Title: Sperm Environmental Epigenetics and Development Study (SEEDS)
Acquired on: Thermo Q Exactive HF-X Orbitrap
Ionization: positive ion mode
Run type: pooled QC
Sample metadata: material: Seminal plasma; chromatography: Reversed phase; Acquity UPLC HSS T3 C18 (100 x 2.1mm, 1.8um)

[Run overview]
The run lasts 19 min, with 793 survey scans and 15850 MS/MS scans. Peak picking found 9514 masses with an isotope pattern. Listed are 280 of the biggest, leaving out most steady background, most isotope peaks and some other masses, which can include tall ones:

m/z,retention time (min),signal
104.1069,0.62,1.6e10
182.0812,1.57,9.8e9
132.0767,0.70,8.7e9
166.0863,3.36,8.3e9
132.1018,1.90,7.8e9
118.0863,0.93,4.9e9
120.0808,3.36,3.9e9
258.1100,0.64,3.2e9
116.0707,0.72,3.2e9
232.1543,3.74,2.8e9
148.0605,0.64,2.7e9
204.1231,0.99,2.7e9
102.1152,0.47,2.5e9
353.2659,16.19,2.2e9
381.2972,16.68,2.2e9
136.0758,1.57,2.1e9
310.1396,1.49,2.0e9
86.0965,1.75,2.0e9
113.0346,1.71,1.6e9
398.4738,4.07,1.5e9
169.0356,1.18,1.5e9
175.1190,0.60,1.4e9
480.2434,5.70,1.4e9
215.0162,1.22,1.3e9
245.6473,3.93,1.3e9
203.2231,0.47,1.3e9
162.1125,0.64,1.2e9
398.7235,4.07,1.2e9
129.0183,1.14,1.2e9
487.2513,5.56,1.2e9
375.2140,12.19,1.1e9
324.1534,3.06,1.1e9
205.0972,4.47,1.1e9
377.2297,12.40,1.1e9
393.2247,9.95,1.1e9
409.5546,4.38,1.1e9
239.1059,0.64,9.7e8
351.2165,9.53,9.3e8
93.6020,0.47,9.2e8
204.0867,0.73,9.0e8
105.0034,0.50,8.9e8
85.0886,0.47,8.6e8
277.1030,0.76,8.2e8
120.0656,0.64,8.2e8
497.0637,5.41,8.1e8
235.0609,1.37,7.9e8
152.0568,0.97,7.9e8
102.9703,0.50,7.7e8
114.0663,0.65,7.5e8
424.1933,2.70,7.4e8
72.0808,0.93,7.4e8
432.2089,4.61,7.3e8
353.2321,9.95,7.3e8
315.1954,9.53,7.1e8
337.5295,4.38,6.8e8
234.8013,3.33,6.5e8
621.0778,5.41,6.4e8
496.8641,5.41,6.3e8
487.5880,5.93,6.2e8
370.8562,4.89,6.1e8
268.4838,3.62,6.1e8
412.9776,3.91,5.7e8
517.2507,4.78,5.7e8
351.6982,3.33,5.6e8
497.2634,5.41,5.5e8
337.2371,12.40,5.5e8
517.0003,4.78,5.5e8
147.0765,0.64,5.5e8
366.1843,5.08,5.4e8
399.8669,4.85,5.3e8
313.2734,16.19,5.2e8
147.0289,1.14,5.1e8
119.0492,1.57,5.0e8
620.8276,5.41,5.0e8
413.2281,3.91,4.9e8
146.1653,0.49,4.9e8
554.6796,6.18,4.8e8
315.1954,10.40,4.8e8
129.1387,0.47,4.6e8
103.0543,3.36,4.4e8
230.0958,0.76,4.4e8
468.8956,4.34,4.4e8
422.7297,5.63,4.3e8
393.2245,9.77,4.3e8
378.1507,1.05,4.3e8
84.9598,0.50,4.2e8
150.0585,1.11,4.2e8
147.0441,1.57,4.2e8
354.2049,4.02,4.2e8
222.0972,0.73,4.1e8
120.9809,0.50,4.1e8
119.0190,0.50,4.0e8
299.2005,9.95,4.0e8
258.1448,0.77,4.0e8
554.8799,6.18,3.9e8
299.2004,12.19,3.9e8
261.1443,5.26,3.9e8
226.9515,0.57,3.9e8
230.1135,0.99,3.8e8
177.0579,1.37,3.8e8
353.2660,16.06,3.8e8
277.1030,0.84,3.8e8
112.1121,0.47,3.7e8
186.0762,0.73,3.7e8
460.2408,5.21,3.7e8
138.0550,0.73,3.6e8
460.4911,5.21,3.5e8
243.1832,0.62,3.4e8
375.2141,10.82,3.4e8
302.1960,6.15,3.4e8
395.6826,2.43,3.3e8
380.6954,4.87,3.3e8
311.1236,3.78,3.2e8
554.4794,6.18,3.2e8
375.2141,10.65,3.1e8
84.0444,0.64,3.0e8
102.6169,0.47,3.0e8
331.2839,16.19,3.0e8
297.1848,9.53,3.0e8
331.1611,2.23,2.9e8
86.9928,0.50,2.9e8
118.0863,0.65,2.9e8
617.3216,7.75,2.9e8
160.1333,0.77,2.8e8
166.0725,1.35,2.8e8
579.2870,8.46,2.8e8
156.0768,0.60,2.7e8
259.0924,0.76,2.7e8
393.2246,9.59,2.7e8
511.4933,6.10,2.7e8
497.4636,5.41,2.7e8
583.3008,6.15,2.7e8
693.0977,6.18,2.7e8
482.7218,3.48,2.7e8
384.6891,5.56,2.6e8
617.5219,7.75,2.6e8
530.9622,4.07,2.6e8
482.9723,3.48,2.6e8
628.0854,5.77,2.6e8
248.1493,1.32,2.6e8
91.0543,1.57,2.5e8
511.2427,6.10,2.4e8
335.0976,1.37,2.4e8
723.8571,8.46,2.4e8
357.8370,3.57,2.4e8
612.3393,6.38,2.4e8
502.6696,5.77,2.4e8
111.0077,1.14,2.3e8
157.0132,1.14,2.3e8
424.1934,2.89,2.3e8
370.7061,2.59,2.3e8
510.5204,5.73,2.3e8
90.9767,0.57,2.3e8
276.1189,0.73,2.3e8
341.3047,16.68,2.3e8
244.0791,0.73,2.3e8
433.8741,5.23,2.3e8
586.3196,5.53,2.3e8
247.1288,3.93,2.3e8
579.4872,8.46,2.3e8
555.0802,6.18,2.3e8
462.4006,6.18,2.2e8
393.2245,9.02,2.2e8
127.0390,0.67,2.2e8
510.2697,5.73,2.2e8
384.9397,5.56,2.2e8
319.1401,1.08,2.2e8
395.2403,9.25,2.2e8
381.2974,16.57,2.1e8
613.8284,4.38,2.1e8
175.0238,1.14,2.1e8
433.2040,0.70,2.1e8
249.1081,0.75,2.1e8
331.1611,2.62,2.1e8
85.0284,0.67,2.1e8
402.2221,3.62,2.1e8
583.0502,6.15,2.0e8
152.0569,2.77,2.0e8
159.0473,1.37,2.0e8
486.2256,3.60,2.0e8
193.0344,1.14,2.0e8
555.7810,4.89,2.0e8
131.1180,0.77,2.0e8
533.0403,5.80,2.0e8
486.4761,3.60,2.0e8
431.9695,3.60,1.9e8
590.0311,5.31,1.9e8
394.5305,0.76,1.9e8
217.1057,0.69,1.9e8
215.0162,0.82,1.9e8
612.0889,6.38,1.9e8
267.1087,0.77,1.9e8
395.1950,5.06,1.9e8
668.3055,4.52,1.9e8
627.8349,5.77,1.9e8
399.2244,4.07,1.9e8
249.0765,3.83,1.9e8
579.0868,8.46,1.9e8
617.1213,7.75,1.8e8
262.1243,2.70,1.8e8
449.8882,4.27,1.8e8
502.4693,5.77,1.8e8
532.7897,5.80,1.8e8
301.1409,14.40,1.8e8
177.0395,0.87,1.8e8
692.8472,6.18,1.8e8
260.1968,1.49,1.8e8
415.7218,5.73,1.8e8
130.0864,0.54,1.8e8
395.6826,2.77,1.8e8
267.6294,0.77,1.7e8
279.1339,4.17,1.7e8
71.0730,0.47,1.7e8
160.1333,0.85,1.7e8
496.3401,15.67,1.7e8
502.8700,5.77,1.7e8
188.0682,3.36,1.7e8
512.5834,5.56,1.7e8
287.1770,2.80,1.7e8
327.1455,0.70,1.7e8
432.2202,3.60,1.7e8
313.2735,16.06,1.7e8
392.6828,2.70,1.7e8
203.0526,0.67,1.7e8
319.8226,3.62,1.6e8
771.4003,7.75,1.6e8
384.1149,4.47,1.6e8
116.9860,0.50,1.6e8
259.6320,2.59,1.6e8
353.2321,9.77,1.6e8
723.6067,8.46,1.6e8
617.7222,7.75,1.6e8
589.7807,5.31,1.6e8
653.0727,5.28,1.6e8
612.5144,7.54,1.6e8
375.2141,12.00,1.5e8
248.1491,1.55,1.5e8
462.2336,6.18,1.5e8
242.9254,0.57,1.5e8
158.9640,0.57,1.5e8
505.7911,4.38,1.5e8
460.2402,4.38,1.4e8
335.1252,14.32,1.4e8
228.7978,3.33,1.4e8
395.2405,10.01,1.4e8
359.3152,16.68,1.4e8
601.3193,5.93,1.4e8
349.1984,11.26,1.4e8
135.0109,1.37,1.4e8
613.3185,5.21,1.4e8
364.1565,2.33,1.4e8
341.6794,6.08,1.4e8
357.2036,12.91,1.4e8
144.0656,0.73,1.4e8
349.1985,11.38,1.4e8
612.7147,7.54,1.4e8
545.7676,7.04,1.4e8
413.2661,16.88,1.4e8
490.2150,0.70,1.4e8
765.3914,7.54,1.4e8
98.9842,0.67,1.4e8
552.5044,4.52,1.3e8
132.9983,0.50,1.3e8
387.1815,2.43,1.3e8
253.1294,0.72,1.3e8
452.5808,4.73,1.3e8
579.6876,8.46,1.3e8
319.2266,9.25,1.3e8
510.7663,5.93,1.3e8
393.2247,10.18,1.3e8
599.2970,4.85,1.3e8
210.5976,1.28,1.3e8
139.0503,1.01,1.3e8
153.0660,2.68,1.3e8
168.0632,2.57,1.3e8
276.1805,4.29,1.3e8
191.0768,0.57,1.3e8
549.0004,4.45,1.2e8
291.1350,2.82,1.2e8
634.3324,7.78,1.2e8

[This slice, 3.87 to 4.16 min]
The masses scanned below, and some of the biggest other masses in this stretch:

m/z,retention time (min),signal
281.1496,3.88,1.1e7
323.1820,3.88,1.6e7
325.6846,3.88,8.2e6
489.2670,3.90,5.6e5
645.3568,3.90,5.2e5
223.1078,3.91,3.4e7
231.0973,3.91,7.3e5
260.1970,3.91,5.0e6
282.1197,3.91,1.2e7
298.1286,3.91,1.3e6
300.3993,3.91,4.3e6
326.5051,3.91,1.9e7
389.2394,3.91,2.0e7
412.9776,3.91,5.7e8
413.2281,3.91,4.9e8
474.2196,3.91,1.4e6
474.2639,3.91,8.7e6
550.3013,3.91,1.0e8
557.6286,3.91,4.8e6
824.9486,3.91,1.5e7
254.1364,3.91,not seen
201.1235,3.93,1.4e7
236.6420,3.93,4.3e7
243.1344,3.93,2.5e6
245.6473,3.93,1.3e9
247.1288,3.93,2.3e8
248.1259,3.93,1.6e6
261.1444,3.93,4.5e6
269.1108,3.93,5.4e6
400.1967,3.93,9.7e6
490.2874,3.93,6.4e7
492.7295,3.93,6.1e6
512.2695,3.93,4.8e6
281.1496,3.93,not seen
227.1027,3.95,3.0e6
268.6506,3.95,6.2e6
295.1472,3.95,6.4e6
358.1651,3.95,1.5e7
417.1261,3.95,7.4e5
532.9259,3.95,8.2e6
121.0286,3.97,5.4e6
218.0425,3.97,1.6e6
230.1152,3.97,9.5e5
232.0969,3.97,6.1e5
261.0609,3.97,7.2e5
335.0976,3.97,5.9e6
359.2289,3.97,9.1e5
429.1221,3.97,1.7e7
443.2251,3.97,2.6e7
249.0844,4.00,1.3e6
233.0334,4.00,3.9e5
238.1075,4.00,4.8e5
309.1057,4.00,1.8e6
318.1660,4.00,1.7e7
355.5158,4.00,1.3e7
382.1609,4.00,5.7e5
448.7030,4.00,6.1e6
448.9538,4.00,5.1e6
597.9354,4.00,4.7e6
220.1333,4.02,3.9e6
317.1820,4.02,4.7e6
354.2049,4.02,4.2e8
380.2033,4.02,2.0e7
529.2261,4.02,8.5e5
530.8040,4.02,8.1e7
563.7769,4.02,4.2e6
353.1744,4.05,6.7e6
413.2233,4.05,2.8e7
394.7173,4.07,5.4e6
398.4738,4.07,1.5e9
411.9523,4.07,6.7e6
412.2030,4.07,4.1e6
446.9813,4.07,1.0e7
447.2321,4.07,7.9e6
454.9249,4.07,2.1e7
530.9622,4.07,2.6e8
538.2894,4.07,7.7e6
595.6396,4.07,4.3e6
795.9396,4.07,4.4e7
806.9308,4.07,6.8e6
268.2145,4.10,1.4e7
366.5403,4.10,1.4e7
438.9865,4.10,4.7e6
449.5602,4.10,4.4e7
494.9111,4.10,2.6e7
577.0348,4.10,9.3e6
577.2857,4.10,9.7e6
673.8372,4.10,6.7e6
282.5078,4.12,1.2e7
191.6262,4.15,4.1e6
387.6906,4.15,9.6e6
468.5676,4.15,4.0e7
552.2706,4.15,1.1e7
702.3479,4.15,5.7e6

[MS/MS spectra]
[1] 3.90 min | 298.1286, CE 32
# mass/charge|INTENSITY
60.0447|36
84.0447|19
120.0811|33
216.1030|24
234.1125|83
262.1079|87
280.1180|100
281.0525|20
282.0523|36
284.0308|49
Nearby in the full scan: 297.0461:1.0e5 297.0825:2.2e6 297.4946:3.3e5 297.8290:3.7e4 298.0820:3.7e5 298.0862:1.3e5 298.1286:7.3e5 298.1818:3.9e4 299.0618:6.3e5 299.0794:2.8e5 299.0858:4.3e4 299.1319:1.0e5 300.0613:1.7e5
Ion formula probably C14H20NO6+. The spectrum may be mixed.
Peaks:
- 280.1180 C14H18NO5+ loss of H2O
- 262.1079 C14H16NO4+ loss of 2 H2O
- 234.1125 C13H16NO3+ loss of CH2O2 + H2O
- 216.1030 C13H14NO2+
- 120.0811 C8H10N+ loss of C6H10O6
- 84.0447 C4H6NO+
- 60.0447 C2H6NO+

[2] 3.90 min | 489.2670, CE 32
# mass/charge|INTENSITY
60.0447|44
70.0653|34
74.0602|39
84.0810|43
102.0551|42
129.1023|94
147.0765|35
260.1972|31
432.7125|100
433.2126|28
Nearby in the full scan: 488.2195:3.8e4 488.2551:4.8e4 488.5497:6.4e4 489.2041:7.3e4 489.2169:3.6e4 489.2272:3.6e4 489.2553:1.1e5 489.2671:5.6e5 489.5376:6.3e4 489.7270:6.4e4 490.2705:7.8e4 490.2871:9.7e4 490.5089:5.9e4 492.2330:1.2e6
Likely formula C20H36N6O8 ([M+H]+, ion C20H37N6O8+). A better scan would help confirm this.
Peaks:
- 260.1972 C12H26N3O3+
- 147.0765 C5H11N2O3+
- 129.1023 C6H13N2O+
- 102.0551 C4H8NO2+
- 84.0810 C5H10N+
- 74.0602 C3H8NO+
- 70.0653 C4H8N+
- 60.0447 C2H6NO+
Possible structures for C20H36N6O8 [M+H]+ (probability):
- 0.16 CC(C)C(NC(=O)C(CC(=O)O)NC(=O)C(CCCCN)NC(=O)C(N)CCC(N)=O)C(=O)O (in silico)
- 0.84 not listed

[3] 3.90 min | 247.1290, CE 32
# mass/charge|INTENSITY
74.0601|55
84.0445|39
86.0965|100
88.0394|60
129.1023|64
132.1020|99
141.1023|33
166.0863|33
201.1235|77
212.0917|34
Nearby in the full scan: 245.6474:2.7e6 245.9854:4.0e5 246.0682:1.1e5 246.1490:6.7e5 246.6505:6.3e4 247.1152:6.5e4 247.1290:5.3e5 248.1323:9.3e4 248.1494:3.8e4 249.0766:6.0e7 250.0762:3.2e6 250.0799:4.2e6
Likely formula C10H18N2O5 ([M+H]+, ion C10H19N2O5+). Likely class: Carboxylic acids and derivatives.
Peaks:
- 212.0917 C10H14NO4+ loss of H2O + NH3
- 201.1235 C9H17N2O3+ loss of CH2O2
- 166.0863 C9H12NO2+
- 141.1023 C7H13N2O+ loss of C3H6O4
- 132.1020 C6H14NO2+ loss of C4H5NO3
- 129.1023 C6H13N2O+ loss of C4H6O4
- 88.0394 C3H6NO2+ loss of C7H13NO3
- 86.0965 C5H12N+ loss of C5H7NO5
- 84.0445 C4H6NO+ loss of C6H13NO4
- 74.0601 C3H8NO+ loss of C7H11NO4

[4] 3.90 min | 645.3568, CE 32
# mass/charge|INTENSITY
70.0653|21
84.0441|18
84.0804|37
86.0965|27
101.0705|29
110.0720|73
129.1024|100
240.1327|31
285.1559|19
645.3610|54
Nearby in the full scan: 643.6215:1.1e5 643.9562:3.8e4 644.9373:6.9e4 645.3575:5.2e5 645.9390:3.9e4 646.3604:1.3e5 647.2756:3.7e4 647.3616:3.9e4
Fragments with one fitting formula: 129.1024 C6H13N2O+, 101.0705 C4H9N2O+, 86.0965 C5H12N+, 84.0804 C5H10N+, 84.0441 C4H6NO+, 70.0653 C4H8N+. No formula scored well. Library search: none.

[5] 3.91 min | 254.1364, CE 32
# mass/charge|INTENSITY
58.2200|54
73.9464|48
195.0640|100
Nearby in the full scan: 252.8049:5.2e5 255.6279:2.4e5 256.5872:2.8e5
Ion formula probably C11H21NNaO4+. A better scan would help confirm this. Much of the strong signal is not assigned to this ion.

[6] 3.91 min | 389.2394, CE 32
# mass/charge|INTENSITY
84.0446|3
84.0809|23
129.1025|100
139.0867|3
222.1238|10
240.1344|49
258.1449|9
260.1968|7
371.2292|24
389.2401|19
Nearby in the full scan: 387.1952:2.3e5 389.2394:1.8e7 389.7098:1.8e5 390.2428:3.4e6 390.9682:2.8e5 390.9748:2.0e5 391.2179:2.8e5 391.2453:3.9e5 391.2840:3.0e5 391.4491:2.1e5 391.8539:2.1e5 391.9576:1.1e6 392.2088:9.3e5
Tentatively Glu-Lys-Leu, CC(C)CC(NC(=O)C(CCCCN)NC(=O)C(N)CCC(=O)O)C(=O)O or a related isomer (C17H32N4O6, [M+H]+).
Peaks:
- 389.2401 precursor
- 371.2292 C17H31N4O5+ loss of H2O
- 260.1968 C12H26N3O3+ loss of C5H7NO3
- 258.1449 C11H20N3O4+ loss of C6H13NO2
- 240.1344 C11H18N3O3+ loss of C6H15NO3
- 129.1025 C6H13N2O+
- 84.0809 C5H10N+
Possible structures for C17H32N4O6 [M+H]+ (probability):
- 0.09 Glu-Lys-Leu, CC(C)CC(NC(=O)C(CCCCN)NC(=O)C(N)CCC(=O)O)C(=O)O
- 0.05 Glu-Lys-Ile, CCC(C)C(NC(=O)C(CCCCN)NC(=O)C(N)CCC(=O)O)C(=O)O
- 0.86 not listed

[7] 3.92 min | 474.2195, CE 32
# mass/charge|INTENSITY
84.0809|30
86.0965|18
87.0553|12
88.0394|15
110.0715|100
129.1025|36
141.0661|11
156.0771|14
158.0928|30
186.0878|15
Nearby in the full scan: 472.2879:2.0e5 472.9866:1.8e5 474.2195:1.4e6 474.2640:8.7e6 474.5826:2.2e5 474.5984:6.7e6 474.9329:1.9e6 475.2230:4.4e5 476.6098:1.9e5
Fragments with one fitting formula: 158.0928 C6H12N3O2+, 156.0771 C6H10N3O2+, 141.0661 C6H9N2O2+, 129.1025 C6H13N2O+, 110.0715 C5H8N3+, 88.0394 C3H6NO2+, 87.0553 C3H7N2O+, 86.0965 C5H12N+, 84.0809 C5H10N+. Ranked ion formulas (unconfirmed): C19H32N5O9+, score 0.36. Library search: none. The spectrum may be mixed.

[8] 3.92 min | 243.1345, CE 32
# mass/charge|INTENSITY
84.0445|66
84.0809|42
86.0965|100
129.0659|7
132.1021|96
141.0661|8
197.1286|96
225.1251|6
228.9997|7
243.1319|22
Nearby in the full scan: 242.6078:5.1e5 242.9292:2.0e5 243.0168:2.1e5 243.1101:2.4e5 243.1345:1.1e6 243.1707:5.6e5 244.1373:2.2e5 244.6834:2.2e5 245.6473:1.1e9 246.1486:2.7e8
Likely formula C11H18N2O4 ([M+H]+, ion C11H19N2O4+). The spectrum may be mixed.
Peaks:
- 243.1319 precursor
- 197.1286 C10H17N2O2+ loss of CH2O2
- 141.0661 C6H9N2O2+ loss of C5H10O2
- 132.1021 C6H14NO2+ loss of C5H5NO2
- 129.0659 C5H9N2O2+ loss of C6H10O2
- 86.0965 C5H12N+ loss of C6H7NO4
- 84.0809 C5H10N+ loss of C6H9NO4
- 84.0445 C4H6NO+ loss of C7H13NO3
Possible structures for C11H18N2O4 [M+H]+ (probability):
- 0.04 3-(5-butan-2-yl-3,6-dioxopiperazin-2-yl)propanoic acid, CCC(C)C1NC(=O)C(CCC(=O)O)NC1=O
- 0.04 PyroglutamylIsoleucine, CCC(C)C(NC(=O)C1CCC(=O)N1)C(=O)O
- 0.04 Pyroglutamylleucine, CC(C)CC(NC(=O)C1CCC(=O)N1)C(=O)O
- 0.88 not listed

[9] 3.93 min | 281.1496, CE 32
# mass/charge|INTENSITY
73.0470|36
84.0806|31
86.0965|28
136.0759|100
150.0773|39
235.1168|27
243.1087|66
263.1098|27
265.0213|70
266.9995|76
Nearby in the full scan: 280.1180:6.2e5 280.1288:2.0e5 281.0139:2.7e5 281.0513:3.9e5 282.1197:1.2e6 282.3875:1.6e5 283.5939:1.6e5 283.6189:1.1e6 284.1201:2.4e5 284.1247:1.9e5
Ion formula probably C14H21N2O4+. Much of the strong signal is not assigned to this ion.

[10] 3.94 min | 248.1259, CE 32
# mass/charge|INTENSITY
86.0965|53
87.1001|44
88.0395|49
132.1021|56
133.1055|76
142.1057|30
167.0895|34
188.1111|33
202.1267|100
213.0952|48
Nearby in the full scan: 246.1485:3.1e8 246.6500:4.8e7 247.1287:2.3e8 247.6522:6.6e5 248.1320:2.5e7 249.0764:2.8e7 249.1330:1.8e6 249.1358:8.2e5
Ion formula probably C12H19NNaO3+. Another ion of the same compound would help confirm this. Much of the strong signal is not assigned to this ion. The spectrum may be mixed.

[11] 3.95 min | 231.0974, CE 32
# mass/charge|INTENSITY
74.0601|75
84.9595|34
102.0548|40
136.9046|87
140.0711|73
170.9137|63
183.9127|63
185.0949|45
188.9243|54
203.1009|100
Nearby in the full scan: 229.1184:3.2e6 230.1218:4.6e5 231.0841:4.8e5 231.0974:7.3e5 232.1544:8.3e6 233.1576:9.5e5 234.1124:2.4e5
Ion formula probably C9H15N2O5+. This spectrum alone may not be enough to confirm it.

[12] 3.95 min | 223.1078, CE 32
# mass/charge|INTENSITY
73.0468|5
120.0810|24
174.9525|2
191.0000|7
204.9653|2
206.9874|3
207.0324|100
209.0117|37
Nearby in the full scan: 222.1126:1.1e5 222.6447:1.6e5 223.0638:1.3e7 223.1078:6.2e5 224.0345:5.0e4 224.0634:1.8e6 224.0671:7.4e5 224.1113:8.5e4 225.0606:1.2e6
Ion formula C11H15N2O3+; adduct and structure open. Much of the strong signal is not assigned to this ion. The spectrum may be mixed.

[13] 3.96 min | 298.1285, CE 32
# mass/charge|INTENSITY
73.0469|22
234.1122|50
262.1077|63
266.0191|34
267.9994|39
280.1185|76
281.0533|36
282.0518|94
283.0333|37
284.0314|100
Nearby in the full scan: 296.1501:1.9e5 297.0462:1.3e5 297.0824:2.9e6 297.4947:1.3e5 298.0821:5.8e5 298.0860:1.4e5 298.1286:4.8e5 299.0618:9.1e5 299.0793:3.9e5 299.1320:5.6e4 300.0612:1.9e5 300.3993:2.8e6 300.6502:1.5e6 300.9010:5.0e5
Ion formula probably C14H20NO6+. Much of the strong signal is not assigned to this ion. The spectrum may be mixed.

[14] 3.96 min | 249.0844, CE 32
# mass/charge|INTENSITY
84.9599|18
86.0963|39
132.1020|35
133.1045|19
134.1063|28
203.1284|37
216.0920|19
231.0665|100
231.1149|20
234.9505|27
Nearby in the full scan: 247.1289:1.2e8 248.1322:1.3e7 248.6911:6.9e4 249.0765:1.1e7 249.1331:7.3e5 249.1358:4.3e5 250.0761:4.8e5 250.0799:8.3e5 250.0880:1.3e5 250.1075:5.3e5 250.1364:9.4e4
Fragments with one fitting formula: 86.0963 C5H12N+. No formula scored well. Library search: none. The spectrum may be mixed.

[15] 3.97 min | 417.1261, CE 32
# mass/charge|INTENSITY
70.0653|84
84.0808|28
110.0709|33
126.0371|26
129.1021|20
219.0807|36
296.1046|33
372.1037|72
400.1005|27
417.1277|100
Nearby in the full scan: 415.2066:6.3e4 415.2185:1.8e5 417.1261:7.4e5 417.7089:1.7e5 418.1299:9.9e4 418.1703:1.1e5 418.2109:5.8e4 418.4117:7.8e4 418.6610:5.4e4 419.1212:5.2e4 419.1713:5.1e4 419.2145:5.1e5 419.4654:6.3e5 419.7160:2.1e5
Likely formula C16H24N4O5S2 ([M+H]+, ion C16H25N4O5S2+).
Peaks:
- 417.1277 precursor
- 400.1005 C16H22N3O5S2+ loss of NH3
- 372.1037 C15H22N3O4S2+ loss of CH3NO
- 129.1021 C6H13N2O+
- 126.0371 C6H8NS+
- 110.0709 C5H8N3+
- 84.0808 C5H10N+
- 70.0653 C4H8N+
Possible structures for C16H24N4O5S2 [M+H]+ (probability):
- 0.12 NC1CSSCC(C(=O)O)NC(=O)C2CCCN2C(=O)C2CCCN2C1=O (in silico)
- 0.88 not listed

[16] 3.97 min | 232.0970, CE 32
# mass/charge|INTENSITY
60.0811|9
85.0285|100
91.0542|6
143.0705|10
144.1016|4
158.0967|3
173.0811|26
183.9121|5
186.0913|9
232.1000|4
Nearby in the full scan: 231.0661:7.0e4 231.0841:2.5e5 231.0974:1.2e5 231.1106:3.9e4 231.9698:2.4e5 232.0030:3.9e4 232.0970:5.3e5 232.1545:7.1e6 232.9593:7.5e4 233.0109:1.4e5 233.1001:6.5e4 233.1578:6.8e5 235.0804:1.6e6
Ion formula probably C13H14NO3+. The spectrum may be mixed.
Peaks:
- 186.0913 C12H12NO+ loss of CH2O2
- 143.0705 C7H11O3+ loss of C6H3N
- 91.0542 C7H7+ loss of C6H7NO3
- 85.0285 C4H5O2+ loss of C9H9NO

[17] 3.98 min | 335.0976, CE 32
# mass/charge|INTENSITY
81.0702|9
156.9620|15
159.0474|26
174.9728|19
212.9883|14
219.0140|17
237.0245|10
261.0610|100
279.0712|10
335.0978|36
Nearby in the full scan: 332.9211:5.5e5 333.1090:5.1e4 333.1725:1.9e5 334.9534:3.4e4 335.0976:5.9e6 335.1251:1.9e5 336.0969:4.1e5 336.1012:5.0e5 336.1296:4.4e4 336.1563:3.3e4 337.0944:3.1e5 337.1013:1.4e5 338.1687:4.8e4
Ranked ion formulas (unconfirmed): C13H19O10+, score 0.89. Assuming C13H19O10+: assigned ions: 279.0712 C10H15O9+, 261.0610 C10H13O8+, 237.0245 C7H9O9+, 219.0140 C7H7O8+, 81.0702 C6H9+. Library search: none.

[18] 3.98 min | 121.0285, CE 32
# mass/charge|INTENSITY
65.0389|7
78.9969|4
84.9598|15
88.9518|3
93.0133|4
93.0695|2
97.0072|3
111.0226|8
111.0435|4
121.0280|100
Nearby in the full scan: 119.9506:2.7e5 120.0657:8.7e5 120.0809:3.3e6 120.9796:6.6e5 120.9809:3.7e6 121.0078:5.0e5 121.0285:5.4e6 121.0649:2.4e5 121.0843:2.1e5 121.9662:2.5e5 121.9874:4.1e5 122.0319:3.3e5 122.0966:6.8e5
Ion formula probably C7H5O2+. The spectrum may be mixed.

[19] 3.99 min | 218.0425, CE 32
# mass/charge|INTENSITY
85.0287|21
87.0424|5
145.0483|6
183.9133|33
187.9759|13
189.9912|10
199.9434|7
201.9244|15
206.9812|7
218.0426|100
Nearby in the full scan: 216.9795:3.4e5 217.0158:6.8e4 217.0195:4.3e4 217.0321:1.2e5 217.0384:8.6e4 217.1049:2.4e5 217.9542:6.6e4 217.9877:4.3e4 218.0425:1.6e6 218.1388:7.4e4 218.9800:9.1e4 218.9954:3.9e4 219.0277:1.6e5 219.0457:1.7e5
Ion formula C9H9NNaO4+; adduct and structure open. Another ion of the same compound would help confirm this.

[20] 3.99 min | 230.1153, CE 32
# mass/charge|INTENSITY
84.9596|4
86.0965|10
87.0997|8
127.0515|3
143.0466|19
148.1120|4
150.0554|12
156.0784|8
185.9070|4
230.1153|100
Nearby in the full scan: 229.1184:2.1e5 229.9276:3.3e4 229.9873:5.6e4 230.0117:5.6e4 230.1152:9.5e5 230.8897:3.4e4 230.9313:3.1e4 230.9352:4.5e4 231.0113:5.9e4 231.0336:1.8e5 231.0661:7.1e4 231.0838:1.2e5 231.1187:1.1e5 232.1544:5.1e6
Likely formula C12H17NO2 ([M+Na]+, ion C12H17NNaO2+).
Peaks:
- 230.1153 precursor
- 156.0784 C9H11NNa+ loss of C3H6O2
- 150.0554 C8H8NO2+ loss of C4H9Na
- 148.1120 C10H14N+ loss of C2H3NaO2
- 143.0466 C8H8NaO+ loss of C4H9NO
- 86.0965 C5H12N+ loss of C7H5NaO2

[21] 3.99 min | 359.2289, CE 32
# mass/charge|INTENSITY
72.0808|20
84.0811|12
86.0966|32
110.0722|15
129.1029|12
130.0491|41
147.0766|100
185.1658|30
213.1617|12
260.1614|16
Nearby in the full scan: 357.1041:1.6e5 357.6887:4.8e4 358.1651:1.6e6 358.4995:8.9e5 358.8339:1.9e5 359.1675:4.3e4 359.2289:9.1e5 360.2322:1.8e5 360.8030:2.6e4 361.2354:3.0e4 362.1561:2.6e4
Likely formula C16H30N4O5 ([M+H]+, ion C16H31N4O5+). The spectrum may be mixed.
Peaks:
- 260.1614 C11H22N3O4+ loss of C5H9NO
- 185.1658 C10H21N2O+ loss of C6H10N2O4
- 147.0766 C5H11N2O3+
- 130.0491 C5H8NO3+
- 129.1029 C6H13N2O+
- 110.0722 C5H8N3+
- 86.0966 C5H12N+
- 84.0811 C5H10N+
- 72.0808 C4H10N+
Possible structures for C16H30N4O5 [M+H]+ (probability):
- 0.21 Val-Leu-Gln, CC(C)CC(NC(=O)C(N)C(C)C)C(=O)NC(CCC(N)=O)C(=O)O
- 0.12 Val-Ile-Gln, CCC(C)C(NC(=O)C(N)C(C)C)C(=O)NC(CCC(N)=O)C(=O)O
- 0.67 not listed

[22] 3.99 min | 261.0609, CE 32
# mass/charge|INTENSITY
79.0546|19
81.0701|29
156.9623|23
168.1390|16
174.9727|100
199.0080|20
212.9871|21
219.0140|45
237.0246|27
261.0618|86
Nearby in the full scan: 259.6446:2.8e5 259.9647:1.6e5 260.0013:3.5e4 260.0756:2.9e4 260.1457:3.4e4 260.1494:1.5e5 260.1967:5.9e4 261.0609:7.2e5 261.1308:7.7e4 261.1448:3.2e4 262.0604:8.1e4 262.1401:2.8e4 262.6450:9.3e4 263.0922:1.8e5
Precursor loses C3H6 to 219.0140. No formula scored well. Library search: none.

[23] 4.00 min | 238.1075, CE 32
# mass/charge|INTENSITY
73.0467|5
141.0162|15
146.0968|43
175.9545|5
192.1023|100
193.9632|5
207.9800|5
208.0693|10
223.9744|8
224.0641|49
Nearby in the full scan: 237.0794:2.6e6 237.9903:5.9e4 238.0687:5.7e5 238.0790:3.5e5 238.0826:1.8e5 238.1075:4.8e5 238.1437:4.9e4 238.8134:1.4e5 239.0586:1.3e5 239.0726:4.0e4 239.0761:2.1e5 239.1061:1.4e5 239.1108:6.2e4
[M+H]+ of C12H15NO4; best candidate, uncertain: 1-carboxyethylphenylalanine, CC(NC(Cc1ccccc1)C(=O)O)C(=O)O. Likely class: Carboxylic acids and derivatives. The spectrum may be mixed.
Peaks:
- 192.1023 C11H14NO2+ loss of CH2O2
- 146.0968 C10H12N+ loss of C2H4O4
Possible structures for C12H15NO4 [M+H]+ (probability):
- 0.53 1-carboxyethylphenylalanine, CC(NC(Cc1ccccc1)C(=O)O)C(=O)O
- 0.47 not listed

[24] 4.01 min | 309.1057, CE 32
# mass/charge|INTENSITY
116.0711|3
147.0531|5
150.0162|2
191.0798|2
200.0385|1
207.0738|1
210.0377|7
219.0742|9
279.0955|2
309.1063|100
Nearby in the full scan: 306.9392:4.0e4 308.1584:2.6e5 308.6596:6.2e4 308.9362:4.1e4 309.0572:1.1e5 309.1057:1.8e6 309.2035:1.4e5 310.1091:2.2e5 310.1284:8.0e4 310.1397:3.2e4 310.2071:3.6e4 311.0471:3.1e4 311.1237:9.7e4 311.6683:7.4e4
Ion formula probably C12H18N2NaO6+.
Peaks:
- 309.1063 precursor
- 279.0955 C11H16N2NaO5+ loss of CH2O
- 219.0742 C9H12N2NaO3+ loss of C3H6O3
- 210.0377 C7H9NNaO5+ loss of C5H9NO
- 207.0738 C8H12N2NaO3+ loss of C4H6O3
- 191.0798 C8H12N2NaO2+ loss of C4H6O4
- 150.0162 C5H5NNaO3+ loss of C7H13NO3
- 147.0531 C6H8N2NaO+ loss of C6H10O5
- 116.0711 C5H10NO2+ loss of C7H8NNaO4

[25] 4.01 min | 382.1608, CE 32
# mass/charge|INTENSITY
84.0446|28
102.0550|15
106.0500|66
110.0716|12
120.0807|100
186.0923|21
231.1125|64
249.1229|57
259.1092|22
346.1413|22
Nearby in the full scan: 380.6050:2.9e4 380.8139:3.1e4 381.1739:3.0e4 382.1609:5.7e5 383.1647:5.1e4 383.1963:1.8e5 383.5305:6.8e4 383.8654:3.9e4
Tentatively Glu-Phe-Ser, NC(CCC(=O)O)C(=O)NC(Cc1ccccc1)C(=O)NC(CO)C(=O)O or a related isomer (C17H23N3O7, [M+H]+).
Peaks:
- 346.1413 C17H20N3O5+ loss of 2 H2O
- 249.1229 C13H17N2O3+ loss of C4H7NO4
- 231.1125 C13H15N2O2+ loss of C4H9NO5
- 186.0923 C12H12NO+ loss of C5H12N2O6
- 120.0807 C8H10N+
- 110.0716 C5H8N3+
- 106.0500 C3H8NO3+
- 102.0550 C4H8NO2+
- 84.0446 C4H6NO+

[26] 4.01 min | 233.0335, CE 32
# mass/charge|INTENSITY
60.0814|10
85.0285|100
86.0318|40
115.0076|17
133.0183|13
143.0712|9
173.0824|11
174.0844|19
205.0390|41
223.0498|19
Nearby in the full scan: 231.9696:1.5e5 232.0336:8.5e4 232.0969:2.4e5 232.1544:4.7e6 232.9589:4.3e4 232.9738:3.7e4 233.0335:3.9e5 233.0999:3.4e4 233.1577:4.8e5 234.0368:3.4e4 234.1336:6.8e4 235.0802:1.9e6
Probably not a sample metabolite as such: calcium adduct ion, CaC7H13O6+. A better scan would help confirm this. The spectrum may be mixed.

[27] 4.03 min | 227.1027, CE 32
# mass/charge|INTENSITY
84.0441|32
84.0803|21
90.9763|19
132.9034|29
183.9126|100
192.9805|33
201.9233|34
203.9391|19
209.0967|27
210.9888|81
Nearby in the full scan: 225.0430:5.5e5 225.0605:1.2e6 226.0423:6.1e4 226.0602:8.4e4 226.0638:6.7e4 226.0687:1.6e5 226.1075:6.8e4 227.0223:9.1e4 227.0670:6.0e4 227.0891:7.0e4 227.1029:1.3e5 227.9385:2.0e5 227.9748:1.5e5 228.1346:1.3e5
Ion formula probably C10H15N2O4+. The spectrum may be mixed.

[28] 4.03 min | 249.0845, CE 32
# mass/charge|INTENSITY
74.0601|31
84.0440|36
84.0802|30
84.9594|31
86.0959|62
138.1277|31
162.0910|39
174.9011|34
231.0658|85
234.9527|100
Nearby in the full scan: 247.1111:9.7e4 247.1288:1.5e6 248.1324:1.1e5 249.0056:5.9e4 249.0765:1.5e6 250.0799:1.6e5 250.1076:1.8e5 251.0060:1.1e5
Fragments with one fitting formula: 84.0440 C4H6NO+, 74.0601 C3H8NO+. No formula scored well. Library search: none.

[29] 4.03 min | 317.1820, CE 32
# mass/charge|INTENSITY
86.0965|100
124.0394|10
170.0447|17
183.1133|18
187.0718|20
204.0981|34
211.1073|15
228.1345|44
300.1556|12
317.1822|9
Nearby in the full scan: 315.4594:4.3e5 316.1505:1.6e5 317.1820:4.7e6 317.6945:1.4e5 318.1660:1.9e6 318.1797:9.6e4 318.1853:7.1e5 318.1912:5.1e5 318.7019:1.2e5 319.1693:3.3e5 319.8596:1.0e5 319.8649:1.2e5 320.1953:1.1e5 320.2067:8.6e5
Tentatively Leu-Asn-Ala, CC(C)CC(N)C(=O)NC(CC(N)=O)C(=O)NC(C)C(=O)O or a related isomer (C13H24N4O5, [M+H]+).
Peaks:
- 317.1822 precursor
- 300.1556 C13H22N3O5+ loss of NH3
- 228.1345 C10H18N3O3+ loss of C3H7NO2
- 211.1073 C10H15N2O3+ loss of C3H10N2O2
- 204.0981 C7H14N3O4+ loss of C6H11NO
- 187.0718 C7H11N2O4+ loss of C6H14N2O
- 183.1133 C9H15N2O2+ loss of C4H10N2O3
- 170.0447 C7H8NO4+ loss of C6H17N3O
- 124.0394 C6H6NO2+ loss of C7H19N3O3
- 86.0965 C5H12N+
Possible structures for C13H24N4O5 [M+H]+ (probability):
- 0.20 Leu-Asn-Ala, CC(C)CC(N)C(=O)NC(CC(N)=O)C(=O)NC(C)C(=O)O
- 0.13 Ile-Asn-Ala, CCC(C)C(N)C(=O)NC(CC(N)=O)C(=O)NC(C)C(=O)O
- 0.67 not listed

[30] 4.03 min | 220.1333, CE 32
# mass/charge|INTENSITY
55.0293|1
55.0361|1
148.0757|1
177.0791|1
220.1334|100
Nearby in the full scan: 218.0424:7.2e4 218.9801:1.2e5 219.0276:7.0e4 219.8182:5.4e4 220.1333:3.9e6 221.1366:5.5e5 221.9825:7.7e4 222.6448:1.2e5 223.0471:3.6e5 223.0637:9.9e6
Ion formula probably C13H18NO2+.
Peaks:
- 220.1334 precursor
- 177.0791 C10H11NO2+•
- 148.0757 C9H10NO+ loss of C4H8O
Possible structures for C13H17NO2 [M+H]+ (probability):
- 0.10 6-(1-hydroxy-2-methylpropyl)-3,4-dihydro-1H-quinolin-2-one, CC(C)C(O)c1ccc2c(c1)CCC(=O)N2
- 0.05 CC(C)C(O)c1ccc2c(c1)C(=O)NCC2
- 0.85 not listed

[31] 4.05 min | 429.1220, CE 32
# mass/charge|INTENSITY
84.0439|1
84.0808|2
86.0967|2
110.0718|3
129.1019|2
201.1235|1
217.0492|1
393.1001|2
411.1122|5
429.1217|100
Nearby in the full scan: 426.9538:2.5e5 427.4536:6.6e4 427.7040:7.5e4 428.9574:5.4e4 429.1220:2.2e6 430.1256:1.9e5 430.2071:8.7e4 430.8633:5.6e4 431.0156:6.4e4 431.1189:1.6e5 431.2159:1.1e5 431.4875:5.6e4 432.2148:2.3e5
Precursor loses H2O to 411.1122, 2 H2O to 393.1001. Fragments with one fitting formula: 129.1019 C6H13N2O+, 110.0718 C5H8N3+, 86.0967 C5H12N+, 84.0808 C5H10N+, 84.0439 C4H6NO+. No formula scored well. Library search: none.

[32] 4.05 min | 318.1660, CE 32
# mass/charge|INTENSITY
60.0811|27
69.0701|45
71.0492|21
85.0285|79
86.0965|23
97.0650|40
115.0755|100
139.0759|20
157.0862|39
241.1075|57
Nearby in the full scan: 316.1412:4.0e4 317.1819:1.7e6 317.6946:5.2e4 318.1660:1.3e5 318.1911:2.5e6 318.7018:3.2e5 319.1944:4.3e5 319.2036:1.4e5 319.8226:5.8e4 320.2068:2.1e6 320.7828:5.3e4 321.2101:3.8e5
Likely formula C13H23N3O6 ([M+H]+, ion C13H24N3O6+). The spectrum may be mixed.
Peaks:
- 241.1075 C12H17O5+ loss of CH7N3O
- 157.0862 C8H13O3+ loss of C5H11N3O3
- 139.0759 C8H11O2+ loss of C5H13N3O4
- 115.0755 C6H11O2+
- 97.0650 C6H9O+
- 86.0965 C5H12N+
- 85.0285 C4H5O2+
- 71.0492 C4H7O+
- 69.0701 C5H9+
- 60.0811 C3H10N+

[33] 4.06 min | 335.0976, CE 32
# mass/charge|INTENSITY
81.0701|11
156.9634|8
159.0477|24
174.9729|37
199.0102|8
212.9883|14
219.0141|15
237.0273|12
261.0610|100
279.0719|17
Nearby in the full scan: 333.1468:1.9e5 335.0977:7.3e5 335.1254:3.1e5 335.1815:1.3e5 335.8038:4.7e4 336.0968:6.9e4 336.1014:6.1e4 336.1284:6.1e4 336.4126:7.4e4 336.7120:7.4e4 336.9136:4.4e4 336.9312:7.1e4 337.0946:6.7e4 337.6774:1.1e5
Fragments with one fitting formula: 81.0701 C6H9+. Ranked ion formulas (unconfirmed): C14H23O5S2+, score 0.14. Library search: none.

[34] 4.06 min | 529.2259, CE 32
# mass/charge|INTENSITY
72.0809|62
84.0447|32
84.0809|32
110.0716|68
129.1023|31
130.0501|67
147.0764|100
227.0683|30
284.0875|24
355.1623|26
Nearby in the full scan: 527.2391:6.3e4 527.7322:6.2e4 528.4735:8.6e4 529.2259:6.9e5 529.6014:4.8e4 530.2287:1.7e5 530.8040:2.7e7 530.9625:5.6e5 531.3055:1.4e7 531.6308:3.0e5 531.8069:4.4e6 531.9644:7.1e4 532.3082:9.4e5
Likely formula C21H32N6O10 ([M+H]+, ion C21H33N6O10+).
Peaks:
- 355.1623 C15H23N4O6+ loss of C6H10N2O4
- 284.0875 C11H14N3O6+
- 227.0683 C10H7N6O+
- 147.0764 C5H11N2O3+
- 130.0501 C5H8NO3+
- 129.1023 C6H13N2O+
- 110.0716 C5H8N3+
- 84.0809 C5H10N+
- 84.0447 C4H6NO+
- 72.0809 C4H10N+
Possible structures for C21H32N6O10 [M+H]+ (probability):
- 0.16 CC(C)C(NC(=O)CNC(=O)C(CC(=O)O)NC(=O)C1CCC(=O)N1)C(=O)NC(CCC(N)=O)C(=O)O (in silico)
- 0.84 not listed

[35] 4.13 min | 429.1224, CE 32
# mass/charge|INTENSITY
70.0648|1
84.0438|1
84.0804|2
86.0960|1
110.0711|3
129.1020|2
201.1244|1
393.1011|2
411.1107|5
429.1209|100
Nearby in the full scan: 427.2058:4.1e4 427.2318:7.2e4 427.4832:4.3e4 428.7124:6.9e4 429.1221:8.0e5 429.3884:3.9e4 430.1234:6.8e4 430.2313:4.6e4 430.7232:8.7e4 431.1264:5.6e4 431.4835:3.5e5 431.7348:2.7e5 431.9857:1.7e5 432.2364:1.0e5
Precursor loses 2 H2O to 393.1011. Fragments with one fitting formula: 129.1020 C6H13N2O+, 110.0711 C5H8N3+, 86.0960 C5H12N+, 84.0804 C5H10N+, 70.0648 C4H8N+. No formula scored well. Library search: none.

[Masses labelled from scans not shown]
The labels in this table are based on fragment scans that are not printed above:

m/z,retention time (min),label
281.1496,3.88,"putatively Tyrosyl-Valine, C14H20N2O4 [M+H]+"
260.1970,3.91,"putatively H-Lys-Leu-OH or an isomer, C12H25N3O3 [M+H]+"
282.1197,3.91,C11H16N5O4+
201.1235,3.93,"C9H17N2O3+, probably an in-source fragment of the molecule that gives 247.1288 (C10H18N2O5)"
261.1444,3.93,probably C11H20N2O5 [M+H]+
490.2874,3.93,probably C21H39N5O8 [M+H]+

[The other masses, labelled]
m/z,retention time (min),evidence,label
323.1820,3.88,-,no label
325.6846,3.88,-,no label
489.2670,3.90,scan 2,probably C20H36N6O8 [M+H]+
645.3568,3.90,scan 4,no label
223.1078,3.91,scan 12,probably C11H15N2O3+ (the spectrum may be mixed)
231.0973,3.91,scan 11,tentatively C9H15N2O5+
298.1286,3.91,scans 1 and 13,tentatively C14H20NO6+ (the spectrum may be mixed)
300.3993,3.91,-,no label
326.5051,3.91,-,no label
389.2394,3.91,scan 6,"tentatively Glu-Lys-Leu or an isomer, C17H32N4O6 [M+H]+"
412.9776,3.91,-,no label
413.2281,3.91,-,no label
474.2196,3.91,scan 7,no label
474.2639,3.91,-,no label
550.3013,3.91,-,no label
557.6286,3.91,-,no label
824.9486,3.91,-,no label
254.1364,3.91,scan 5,"tentatively C11H21NNaO4+ (the spectrum may be mixed) (not in the survey scan, so doubtful)"
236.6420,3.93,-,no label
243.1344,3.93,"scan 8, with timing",probably [M+H-H2O]+ of the molecule that gives 261.1444 (C11H20N2O5)
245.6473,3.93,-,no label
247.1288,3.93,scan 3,probably C10H18N2O5 [M+H]+
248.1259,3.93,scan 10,tentatively C12H19NNaO3+ (the spectrum may be mixed)
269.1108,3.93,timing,probably [M+Na]+ of the molecule that gives 247.1288 (C10H18N2O5)
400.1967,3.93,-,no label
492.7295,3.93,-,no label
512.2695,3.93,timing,probably [M+Na]+ of the molecule that gives 490.2874 (C21H39N5O8)
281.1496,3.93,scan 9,"tentatively C14H21N2O4+ (the spectrum may be mixed) (not in the survey scan, so doubtful)"
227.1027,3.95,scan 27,tentatively C10H15N2O4+ (the spectrum may be mixed)
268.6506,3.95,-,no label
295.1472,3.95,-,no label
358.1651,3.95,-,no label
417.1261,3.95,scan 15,probably C16H24N4O5S2 [M+H]+
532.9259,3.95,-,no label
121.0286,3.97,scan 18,tentatively C7H5O2+ (the spectrum may be mixed)
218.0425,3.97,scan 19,probably C9H9NNaO4+
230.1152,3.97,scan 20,probably C12H17NO2 [M+Na]+
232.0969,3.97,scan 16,tentatively C13H14NO3+ (the spectrum may be mixed)
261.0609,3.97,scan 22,no label
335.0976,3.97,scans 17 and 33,no label
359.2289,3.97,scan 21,probably C16H30N4O5 [M+H]+ (the spectrum may be mixed)
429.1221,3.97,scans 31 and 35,no label
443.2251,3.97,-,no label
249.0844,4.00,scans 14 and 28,no label
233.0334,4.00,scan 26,probably a calcium adduct ion
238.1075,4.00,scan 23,"tentatively 1-carboxyethylphenylalanine, C12H15NO4 [M+H]+ (the spectrum may be mixed)"
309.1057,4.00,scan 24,tentatively C12H18N2NaO6+
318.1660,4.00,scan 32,probably C13H23N3O6 [M+H]+ (the spectrum may be mixed)
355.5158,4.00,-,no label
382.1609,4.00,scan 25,"tentatively Glu-Phe-Ser or an isomer, C17H23N3O7 [M+H]+"
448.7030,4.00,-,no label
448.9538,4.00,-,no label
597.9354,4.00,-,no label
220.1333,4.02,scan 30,tentatively C13H18NO2+
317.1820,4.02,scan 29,"tentatively Leu-Asn-Ala or an isomer, C13H24N4O5 [M+H]+"
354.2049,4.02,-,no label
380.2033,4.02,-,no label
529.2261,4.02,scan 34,probably C21H32N6O10 [M+H]+
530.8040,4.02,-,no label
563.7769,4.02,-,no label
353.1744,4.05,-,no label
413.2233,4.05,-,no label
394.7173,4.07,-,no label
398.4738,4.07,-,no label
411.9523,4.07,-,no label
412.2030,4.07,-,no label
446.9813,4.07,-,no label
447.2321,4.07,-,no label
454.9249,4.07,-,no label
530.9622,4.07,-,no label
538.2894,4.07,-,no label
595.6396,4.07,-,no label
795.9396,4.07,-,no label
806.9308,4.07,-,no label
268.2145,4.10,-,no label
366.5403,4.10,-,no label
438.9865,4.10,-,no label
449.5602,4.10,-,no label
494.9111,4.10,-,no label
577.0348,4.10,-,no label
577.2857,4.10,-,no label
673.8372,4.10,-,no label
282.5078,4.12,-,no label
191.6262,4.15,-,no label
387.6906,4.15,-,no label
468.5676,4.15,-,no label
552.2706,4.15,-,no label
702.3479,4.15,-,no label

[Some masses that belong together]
- At 3.93 min, 3 masses probably come from one molecule, C10H18N2O5: 247.1288 [M+H]+, 269.1108 [M+Na]+ and 201.1235 fragment.
- At 3.93 min, 2 masses probably come from one molecule, C21H39N5O8: 490.2874 [M+H]+ and 512.2695 [M+Na]+.
- At 3.93 min, 2 masses probably come from one molecule, C11H20N2O5: 261.1444 [M+H]+ and 243.1344 [M+H-H2O]+.